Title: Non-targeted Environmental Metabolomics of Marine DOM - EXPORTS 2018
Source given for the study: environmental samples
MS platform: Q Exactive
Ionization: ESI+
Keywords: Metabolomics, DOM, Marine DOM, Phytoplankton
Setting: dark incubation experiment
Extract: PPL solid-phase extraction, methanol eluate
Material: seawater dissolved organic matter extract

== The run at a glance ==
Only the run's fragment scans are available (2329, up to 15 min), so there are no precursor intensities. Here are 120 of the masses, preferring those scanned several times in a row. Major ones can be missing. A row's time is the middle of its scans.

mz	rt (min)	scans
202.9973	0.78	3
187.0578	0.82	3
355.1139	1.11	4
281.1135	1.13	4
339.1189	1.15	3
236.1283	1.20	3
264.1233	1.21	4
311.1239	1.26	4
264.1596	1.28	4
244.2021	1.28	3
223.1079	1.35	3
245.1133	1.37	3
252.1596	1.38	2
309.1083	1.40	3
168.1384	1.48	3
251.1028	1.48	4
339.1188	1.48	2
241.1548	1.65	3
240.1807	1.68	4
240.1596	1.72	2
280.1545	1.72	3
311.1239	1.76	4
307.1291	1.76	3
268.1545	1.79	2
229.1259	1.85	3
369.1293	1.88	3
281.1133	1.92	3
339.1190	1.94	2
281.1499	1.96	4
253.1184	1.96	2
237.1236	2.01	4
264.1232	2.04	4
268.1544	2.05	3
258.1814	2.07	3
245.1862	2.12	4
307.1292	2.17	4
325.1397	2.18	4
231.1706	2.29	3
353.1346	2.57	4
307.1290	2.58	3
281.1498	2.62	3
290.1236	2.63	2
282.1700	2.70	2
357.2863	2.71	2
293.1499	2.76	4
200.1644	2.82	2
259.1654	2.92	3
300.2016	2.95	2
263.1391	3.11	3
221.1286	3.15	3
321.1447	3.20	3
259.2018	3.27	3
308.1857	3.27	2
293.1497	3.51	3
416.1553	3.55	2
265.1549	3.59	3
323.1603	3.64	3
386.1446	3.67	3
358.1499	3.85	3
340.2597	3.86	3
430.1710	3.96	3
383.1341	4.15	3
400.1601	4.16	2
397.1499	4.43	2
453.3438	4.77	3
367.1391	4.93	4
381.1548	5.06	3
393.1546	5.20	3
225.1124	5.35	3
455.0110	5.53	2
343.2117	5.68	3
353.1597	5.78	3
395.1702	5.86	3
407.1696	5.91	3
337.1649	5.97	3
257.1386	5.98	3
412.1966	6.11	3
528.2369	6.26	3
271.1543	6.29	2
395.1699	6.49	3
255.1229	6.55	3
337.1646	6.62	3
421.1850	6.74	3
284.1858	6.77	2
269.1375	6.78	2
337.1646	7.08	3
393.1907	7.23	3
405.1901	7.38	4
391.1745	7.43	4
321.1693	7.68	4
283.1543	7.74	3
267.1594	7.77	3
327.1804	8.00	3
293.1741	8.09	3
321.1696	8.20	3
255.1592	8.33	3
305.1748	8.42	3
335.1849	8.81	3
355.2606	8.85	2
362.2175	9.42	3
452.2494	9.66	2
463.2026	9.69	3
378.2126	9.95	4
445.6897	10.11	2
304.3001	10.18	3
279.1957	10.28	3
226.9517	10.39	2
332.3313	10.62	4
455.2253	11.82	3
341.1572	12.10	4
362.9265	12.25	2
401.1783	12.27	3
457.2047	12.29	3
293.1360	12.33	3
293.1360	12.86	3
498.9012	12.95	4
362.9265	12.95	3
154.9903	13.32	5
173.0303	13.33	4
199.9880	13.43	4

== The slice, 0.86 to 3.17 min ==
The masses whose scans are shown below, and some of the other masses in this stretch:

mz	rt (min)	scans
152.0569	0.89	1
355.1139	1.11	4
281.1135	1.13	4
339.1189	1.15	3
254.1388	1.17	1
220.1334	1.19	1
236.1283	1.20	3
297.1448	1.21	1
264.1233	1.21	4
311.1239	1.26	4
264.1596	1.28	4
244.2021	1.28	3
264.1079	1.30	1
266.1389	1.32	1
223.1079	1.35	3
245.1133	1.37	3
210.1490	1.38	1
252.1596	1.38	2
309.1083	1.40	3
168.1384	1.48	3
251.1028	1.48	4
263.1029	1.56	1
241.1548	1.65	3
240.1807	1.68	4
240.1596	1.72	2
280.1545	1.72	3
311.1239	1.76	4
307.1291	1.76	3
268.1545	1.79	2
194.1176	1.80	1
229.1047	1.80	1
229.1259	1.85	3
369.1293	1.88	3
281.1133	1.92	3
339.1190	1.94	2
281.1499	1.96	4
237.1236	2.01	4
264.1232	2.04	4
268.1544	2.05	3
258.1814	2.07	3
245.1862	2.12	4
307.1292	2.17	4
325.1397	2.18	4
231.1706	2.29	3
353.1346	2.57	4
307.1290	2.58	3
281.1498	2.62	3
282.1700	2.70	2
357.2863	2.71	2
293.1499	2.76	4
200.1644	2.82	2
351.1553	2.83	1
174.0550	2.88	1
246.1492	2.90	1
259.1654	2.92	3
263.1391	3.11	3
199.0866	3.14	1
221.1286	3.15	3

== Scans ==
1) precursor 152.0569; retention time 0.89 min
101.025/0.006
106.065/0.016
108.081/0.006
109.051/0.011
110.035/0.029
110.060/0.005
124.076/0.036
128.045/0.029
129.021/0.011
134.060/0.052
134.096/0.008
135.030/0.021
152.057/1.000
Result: Ion formula C5H6N5O+; adduct and structure open.

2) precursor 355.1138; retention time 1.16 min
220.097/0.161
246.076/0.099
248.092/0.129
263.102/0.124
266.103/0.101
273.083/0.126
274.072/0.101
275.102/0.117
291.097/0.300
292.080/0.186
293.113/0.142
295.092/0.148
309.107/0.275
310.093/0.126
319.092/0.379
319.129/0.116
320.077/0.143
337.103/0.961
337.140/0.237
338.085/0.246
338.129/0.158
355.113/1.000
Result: Ion C15H19N2O8+, likely [M+H]+ of C15H18N2O8; structure open.
Assigned peaks:
  220.097 C12H14NO3+
  246.076 C13H12NO4+
  248.092 C13H14NO4+
  266.103 C13H16NO5+
  275.102 C14H15N2O4+
  293.113 C14H17N2O5+
  295.092 C13H15N2O6+
  309.107 C14H17N2O6+
  310.093 C14H16NO7+
  319.092 C15H15N2O6+
  320.077 C15H14NO7+
  337.103 C15H17N2O7+
  355.113 C15H19N2O8+ precursor

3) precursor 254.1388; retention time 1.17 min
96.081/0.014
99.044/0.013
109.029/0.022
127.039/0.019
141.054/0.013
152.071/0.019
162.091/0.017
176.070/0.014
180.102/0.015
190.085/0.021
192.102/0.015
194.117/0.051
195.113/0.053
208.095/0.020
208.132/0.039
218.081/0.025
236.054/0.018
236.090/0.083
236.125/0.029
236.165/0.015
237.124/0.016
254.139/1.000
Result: Ion formula probably C13H20NO4+.
Assigned peaks:
  96.081 C6H10N+
  99.044 C5H7O2+
  109.029 C6H5O2+
  127.039 C6H7O3+
  141.054 C7H9O3+
  152.071 C8H10NO2+
  162.091 C10H12NO+
  176.070 C10H10NO2+
  180.102 C10H14NO2+
  190.085 C11H12NO2+
  192.102 C11H14NO2+
  194.117 C11H16NO2+
  254.139 C13H20NO4+ precursor

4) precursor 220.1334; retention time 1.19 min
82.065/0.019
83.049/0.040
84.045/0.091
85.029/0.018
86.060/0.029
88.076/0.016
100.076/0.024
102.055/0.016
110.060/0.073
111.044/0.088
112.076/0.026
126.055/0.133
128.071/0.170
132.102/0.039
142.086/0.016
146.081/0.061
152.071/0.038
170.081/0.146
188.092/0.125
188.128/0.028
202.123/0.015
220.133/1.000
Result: Ion C13H18NO2+, likely [M+H]+ of C13H17NO2; structure open.
Assigned peaks:
  82.065 C5H8N+
  83.049 C5H7O+
  84.045 C4H6NO+
  85.029 C4H5O2+
  86.060 C4H8NO+
  88.076 C4H10NO+
  100.076 C5H10NO+
  102.055 C4H8NO2+
  110.060 C6H8NO+
  111.044 C6H7O2+
  112.076 C6H10NO+
  126.055 C6H8NO2+
  128.071 C6H10NO2+
  132.102 C6H14NO2+
  142.086 C7H12NO2+
  152.071 C8H10NO2+
  202.123 C13H16NO+
  220.133 C13H18NO2+ precursor

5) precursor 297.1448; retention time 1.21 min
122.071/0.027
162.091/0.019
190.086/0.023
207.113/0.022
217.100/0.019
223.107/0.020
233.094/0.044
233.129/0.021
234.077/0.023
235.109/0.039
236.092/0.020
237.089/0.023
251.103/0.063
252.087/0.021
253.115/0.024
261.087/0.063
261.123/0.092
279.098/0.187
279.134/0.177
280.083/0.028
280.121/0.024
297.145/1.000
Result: Ion formula probably C14H21N2O5+. This ion alone may not settle the call.
Assigned peaks:
  162.091 C10H12NO+
  190.086 C11H12NO2+
  207.113 C11H15N2O2+
  223.107 C11H15N2O3+
  233.129 C13H17N2O2+
  234.077 C12H12NO4+
  236.092 C12H14NO4+
  251.103 C12H15N2O4+
  252.087 C12H14NO5+
  261.123 C14H17N2O3+
  279.134 C14H19N2O4+
  297.145 C14H21N2O5+ precursor

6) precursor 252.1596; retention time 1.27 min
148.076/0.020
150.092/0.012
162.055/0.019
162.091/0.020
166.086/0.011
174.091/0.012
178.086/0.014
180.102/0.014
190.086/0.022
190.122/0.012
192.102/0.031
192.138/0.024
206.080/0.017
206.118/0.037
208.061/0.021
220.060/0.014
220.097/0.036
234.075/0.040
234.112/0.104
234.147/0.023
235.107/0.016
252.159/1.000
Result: Ion formula probably C14H22NO3+.

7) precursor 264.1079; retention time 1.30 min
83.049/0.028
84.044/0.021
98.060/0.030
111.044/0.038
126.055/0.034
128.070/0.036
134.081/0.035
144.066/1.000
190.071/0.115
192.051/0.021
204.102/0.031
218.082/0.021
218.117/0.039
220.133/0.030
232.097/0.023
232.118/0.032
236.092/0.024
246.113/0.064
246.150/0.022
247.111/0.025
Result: Ion C10H18NO7+, likely [M+H]+ of C10H17NO7; structure open.
Assigned peaks:
  144.066 C6H10NO3+
  190.071 C7H12NO5+
Structure candidates for C10H17NO7 [M+H]+, most likely first:
  CC(O)C(NC(CCCC(=O)O)C(=O)O)C(=O)O: 9%
  2-acetamido-5-(2,3-dihydroxypropoxy)-5-oxopentanoic acid, CC(=O)NC(CCC(=O)OCC(O)CO)C(=O)O: 8%
  none of these: 83%

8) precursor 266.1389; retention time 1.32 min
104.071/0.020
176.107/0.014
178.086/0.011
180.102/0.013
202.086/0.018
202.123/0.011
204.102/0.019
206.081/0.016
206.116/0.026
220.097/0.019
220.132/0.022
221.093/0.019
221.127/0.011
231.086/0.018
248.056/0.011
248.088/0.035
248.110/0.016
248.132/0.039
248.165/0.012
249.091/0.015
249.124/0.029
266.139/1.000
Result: Ion formula probably C14H20NO4+. A better scan would help confirm this.
Assigned peaks:
  104.071 C4H10NO2+
  176.107 C11H14NO+
  178.086 C10H12NO2+
  180.102 C10H14NO2+
  202.086 C12H12NO2+
  202.123 C13H16NO+
  204.102 C12H14NO2+
  206.081 C11H12NO3+
  220.097 C12H14NO3+
  266.139 C14H20NO4+ precursor

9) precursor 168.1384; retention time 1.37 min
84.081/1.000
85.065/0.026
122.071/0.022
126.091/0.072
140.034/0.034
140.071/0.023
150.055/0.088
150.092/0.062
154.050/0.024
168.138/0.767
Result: Ion C10H18NO+, likely [M+H]+ of C10H17NO; structure open.
Assigned peaks:
  84.081 C5H10N+
  126.091 C7H12NO+
  168.138 C10H18NO+ precursor
Structure candidates for C10H17NO [M+H]+, most likely first:
  3-methyl-N-pent-4-ynylbutanamide, C#CCCCNC(=O)CC(C)C: 5%
  N-pent-4-ynylpentanamide, C#CCCCNC(=O)CCCC: 5%
  none of these: 90%

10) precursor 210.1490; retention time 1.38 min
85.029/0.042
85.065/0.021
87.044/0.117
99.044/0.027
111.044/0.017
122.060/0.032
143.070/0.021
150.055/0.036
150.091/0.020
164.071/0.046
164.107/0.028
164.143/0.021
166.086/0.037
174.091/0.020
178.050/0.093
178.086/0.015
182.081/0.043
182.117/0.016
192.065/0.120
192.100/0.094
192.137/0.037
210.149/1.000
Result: Ion formula C12H20NO2+; adduct and structure open.

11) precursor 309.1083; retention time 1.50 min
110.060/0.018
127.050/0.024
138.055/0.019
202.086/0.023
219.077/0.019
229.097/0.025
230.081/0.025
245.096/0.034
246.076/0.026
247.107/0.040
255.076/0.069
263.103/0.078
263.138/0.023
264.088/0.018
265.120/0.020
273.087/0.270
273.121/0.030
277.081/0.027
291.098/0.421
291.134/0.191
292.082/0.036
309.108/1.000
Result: Ion C14H17N2O6+, likely [M+H]+ of C14H16N2O6; structure open.
Assigned peaks:
  110.060 C6H8NO+
  127.050 C5H7N2O2+
  138.055 C7H8NO2+
  202.086 C12H12NO2+
  219.077 C11H11N2O3+
  229.097 C13H13N2O2+
  230.081 C13H12NO3+
  246.076 C13H12NO4+
  247.107 C13H15N2O3+
  255.076 C14H11N2O3+
  263.103 C13H15N2O4+
  273.087 C14H13N2O4+
  277.081 C13H13N2O5+
  291.098 C14H15N2O5+
  292.082 C14H14NO6+
  309.108 C14H17N2O6+ precursor

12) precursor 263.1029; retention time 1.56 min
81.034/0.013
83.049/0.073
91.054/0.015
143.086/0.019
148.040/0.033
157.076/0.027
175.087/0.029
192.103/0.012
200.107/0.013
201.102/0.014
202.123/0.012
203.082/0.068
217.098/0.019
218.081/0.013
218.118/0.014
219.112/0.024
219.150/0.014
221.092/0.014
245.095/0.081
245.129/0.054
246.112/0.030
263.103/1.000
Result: Ion formula C13H15N2O4+; adduct and structure open. A better scan would help confirm this.
Assigned peaks:
  81.034 C5H5O+
  83.049 C5H7O+
  91.054 C7H7+
  143.086 C11H11+
  148.040 C8H6NO2+
  157.076 C10H9N2+
  175.087 C10H11N2O+
  192.103 C11H14NO2+
  201.102 C12H13N2O+
  203.082 C11H11N2O2+
  217.098 C12H13N2O2+
  218.081 C12H12NO3+
  219.112 C12H15N2O2+
  221.092 C11H13N2O3+
  263.103 C13H15N2O4+ precursor

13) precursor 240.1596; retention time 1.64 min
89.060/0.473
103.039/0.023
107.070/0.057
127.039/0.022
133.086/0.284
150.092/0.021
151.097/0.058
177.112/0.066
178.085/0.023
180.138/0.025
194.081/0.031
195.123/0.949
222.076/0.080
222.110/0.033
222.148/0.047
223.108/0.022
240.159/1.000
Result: Ion formula C13H22NO3+; adduct and structure open. A better scan would help confirm this.

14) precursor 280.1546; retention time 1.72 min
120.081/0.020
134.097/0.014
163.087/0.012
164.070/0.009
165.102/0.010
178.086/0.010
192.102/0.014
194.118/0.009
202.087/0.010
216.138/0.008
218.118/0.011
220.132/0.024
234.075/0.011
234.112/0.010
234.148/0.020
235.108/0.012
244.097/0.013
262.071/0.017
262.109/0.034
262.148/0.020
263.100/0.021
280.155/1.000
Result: Ion formula C15H22NO4+; adduct and structure open.
Assigned peaks:
  120.081 C8H10N+
  134.097 C9H12N+
  164.070 C9H10NO2+
  178.086 C10H12NO2+
  192.102 C11H14NO2+
  194.118 C11H16NO2+
  202.087 C12H12NO2+
  216.138 C14H18NO+
  218.118 C13H16NO2+
  220.132 C13H18NO2+
  234.112 C13H16NO3+
  280.155 C15H22NO4+ precursor

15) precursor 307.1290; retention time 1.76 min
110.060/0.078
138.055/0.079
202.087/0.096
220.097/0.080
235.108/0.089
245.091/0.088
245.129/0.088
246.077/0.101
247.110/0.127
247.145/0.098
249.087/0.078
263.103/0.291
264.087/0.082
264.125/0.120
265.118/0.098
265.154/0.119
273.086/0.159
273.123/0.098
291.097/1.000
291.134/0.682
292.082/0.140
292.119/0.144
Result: Ion formula C15H19N2O5+; adduct and structure open. A better scan would help confirm this.
Assigned peaks:
  110.060 C6H8NO+
  138.055 C7H8NO2+
  202.087 C12H12NO2+
  220.097 C12H14NO3+
  235.108 C12H15N2O3+
  245.091 C13H13N2O3+
  245.129 C14H17N2O2+
  246.077 C13H12NO4+
  249.087 C12H13N2O4+
  263.103 C13H15N2O4+
  264.087 C13H14NO5+
  265.118 C13H17N2O4+
  273.086 C14H13N2O4+
  291.097 C14H15N2O5+

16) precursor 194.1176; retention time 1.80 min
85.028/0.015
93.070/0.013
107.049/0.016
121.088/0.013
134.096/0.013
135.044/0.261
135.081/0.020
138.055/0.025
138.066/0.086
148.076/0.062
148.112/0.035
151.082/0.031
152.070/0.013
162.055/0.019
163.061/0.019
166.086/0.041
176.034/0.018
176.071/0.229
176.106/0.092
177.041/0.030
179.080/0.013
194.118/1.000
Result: Ion C11H16NO2+, likely [M+H]+ of C11H15NO2; structure open.
Assigned peaks:
  85.028 C4H5O2+
  93.070 C7H9+
  107.049 C7H7O+
  134.096 C9H12N+
  135.044 C8H7O2+
  135.081 C9H11O+
  138.055 C7H8NO2+
  148.076 C9H10NO+
  148.112 C10H14N+
  152.070 C8H10NO2+
  166.086 C9H12NO2+
  176.106 C11H14NO+
  194.118 C11H16NO2+ precursor

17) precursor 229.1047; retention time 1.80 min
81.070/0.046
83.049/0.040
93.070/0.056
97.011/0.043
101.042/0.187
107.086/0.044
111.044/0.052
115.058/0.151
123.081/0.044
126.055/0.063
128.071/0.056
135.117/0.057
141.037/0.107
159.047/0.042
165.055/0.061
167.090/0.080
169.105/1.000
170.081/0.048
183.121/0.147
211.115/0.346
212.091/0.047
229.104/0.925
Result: Ion formula probably C9H18NaO5+. This spectrum alone may not be enough to confirm it.

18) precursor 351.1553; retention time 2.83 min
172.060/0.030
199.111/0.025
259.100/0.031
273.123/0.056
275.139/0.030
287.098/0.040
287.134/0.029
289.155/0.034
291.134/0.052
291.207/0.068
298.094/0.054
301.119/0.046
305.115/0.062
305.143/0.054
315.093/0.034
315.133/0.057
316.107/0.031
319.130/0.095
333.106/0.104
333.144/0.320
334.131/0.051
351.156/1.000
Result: Ion formula probably C17H23N2O6+.
Assigned peaks:
  172.060 C7H10NO4+
  199.111 C14H15O+
  273.123 C15H17N2O3+
  275.139 C15H19N2O3+
  289.155 C16H21N2O3+
  291.134 C15H19N2O4+
  301.119 C16H17N2O4+
  319.130 C16H19N2O5+
  333.144 C17H21N2O5+
  351.156 C17H23N2O6+ precursor

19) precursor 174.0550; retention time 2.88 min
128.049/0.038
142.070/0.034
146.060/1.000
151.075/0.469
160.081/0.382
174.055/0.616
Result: Tentatively 2-quinolinecarboxylic acid, O=C(O)c1ccc2ccccc2n1 (C10H7NO2, [M+H]+).
Assigned peaks:
  146.060 C9H8NO+
  174.055 C10H8NO2+ precursor
Structure candidates for C10H7NO2 [M+H]+, most likely first:
  2-quinolinecarboxylic acid, O=C(O)c1ccc2ccccc2n1: 56%
  1-oxoisoquinoline-2-carbaldehyde, O=Cn1ccc2ccccc2c1=O: 3%
  none of these: 41%

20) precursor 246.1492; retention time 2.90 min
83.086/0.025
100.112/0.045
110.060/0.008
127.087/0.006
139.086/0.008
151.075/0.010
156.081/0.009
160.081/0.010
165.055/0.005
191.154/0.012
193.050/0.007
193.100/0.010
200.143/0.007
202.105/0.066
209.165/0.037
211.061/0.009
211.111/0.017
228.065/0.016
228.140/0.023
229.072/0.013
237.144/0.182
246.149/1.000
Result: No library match. No formula scored well. Neutral losses: H2O to 228.140. Small ions: 156.081 C11H10N+, 100.112 C6H14N+, 83.086 C6H11+.

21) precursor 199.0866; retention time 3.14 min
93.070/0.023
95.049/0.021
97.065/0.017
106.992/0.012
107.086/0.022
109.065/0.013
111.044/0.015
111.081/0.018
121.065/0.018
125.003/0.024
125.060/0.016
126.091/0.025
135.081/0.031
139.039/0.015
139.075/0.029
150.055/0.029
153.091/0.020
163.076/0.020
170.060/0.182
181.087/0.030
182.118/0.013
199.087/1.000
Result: Ion C12H11N2O+, likely [M+H]+ of C12H10N2O; structure open.

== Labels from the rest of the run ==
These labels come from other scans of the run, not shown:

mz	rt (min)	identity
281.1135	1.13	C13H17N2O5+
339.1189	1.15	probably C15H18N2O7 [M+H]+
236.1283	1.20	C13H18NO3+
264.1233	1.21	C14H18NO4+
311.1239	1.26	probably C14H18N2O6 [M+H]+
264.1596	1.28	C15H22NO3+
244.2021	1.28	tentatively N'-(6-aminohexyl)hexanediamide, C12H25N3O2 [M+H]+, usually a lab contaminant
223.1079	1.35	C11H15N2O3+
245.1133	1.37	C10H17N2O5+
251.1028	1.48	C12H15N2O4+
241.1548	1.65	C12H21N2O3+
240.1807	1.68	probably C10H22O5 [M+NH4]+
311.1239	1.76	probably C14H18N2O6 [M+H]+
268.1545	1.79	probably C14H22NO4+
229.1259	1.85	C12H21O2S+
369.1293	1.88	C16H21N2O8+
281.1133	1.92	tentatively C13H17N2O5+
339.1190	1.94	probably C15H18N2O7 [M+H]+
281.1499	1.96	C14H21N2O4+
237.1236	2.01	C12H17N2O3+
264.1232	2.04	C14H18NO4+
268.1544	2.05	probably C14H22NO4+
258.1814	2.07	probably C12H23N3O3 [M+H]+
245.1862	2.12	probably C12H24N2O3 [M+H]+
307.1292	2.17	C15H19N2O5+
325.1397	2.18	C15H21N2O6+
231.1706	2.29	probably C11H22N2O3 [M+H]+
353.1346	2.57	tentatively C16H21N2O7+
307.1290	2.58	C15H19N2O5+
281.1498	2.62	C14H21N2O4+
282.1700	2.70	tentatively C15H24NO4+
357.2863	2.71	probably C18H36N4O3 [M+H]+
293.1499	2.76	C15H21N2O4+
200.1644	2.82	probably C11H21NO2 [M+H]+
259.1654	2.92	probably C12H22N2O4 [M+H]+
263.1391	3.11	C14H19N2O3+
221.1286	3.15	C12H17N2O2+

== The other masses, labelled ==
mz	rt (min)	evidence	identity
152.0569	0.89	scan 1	probably C5H6N5O+
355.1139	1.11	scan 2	probably C15H18N2O8 [M+H]+
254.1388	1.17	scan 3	tentatively C13H20NO4+
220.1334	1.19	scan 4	probably C13H17NO2 [M+H]+
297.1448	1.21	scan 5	tentatively C14H21N2O5+
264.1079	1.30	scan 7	probably C10H17NO7 [M+H]+
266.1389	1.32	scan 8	tentatively C14H20NO4+
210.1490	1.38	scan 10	probably C12H20NO2+
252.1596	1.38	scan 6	tentatively C14H22NO3+
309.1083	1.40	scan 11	probably C14H16N2O6 [M+H]+
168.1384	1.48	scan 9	probably C10H17NO [M+H]+
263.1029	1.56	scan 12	probably C13H15N2O4+
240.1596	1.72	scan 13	probably C13H22NO3+
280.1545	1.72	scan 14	C15H22NO4+
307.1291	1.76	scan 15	probably C15H19N2O5+
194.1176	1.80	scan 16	probably C11H15NO2 [M+H]+
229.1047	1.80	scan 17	tentatively C9H18NaO5+
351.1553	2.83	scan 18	tentatively C17H23N2O6+
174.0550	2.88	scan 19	tentatively 2-quinolinecarboxylic acid, C10H7NO2 [M+H]+
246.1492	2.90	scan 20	unlabelled
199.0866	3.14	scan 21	probably C12H10N2O [M+H]+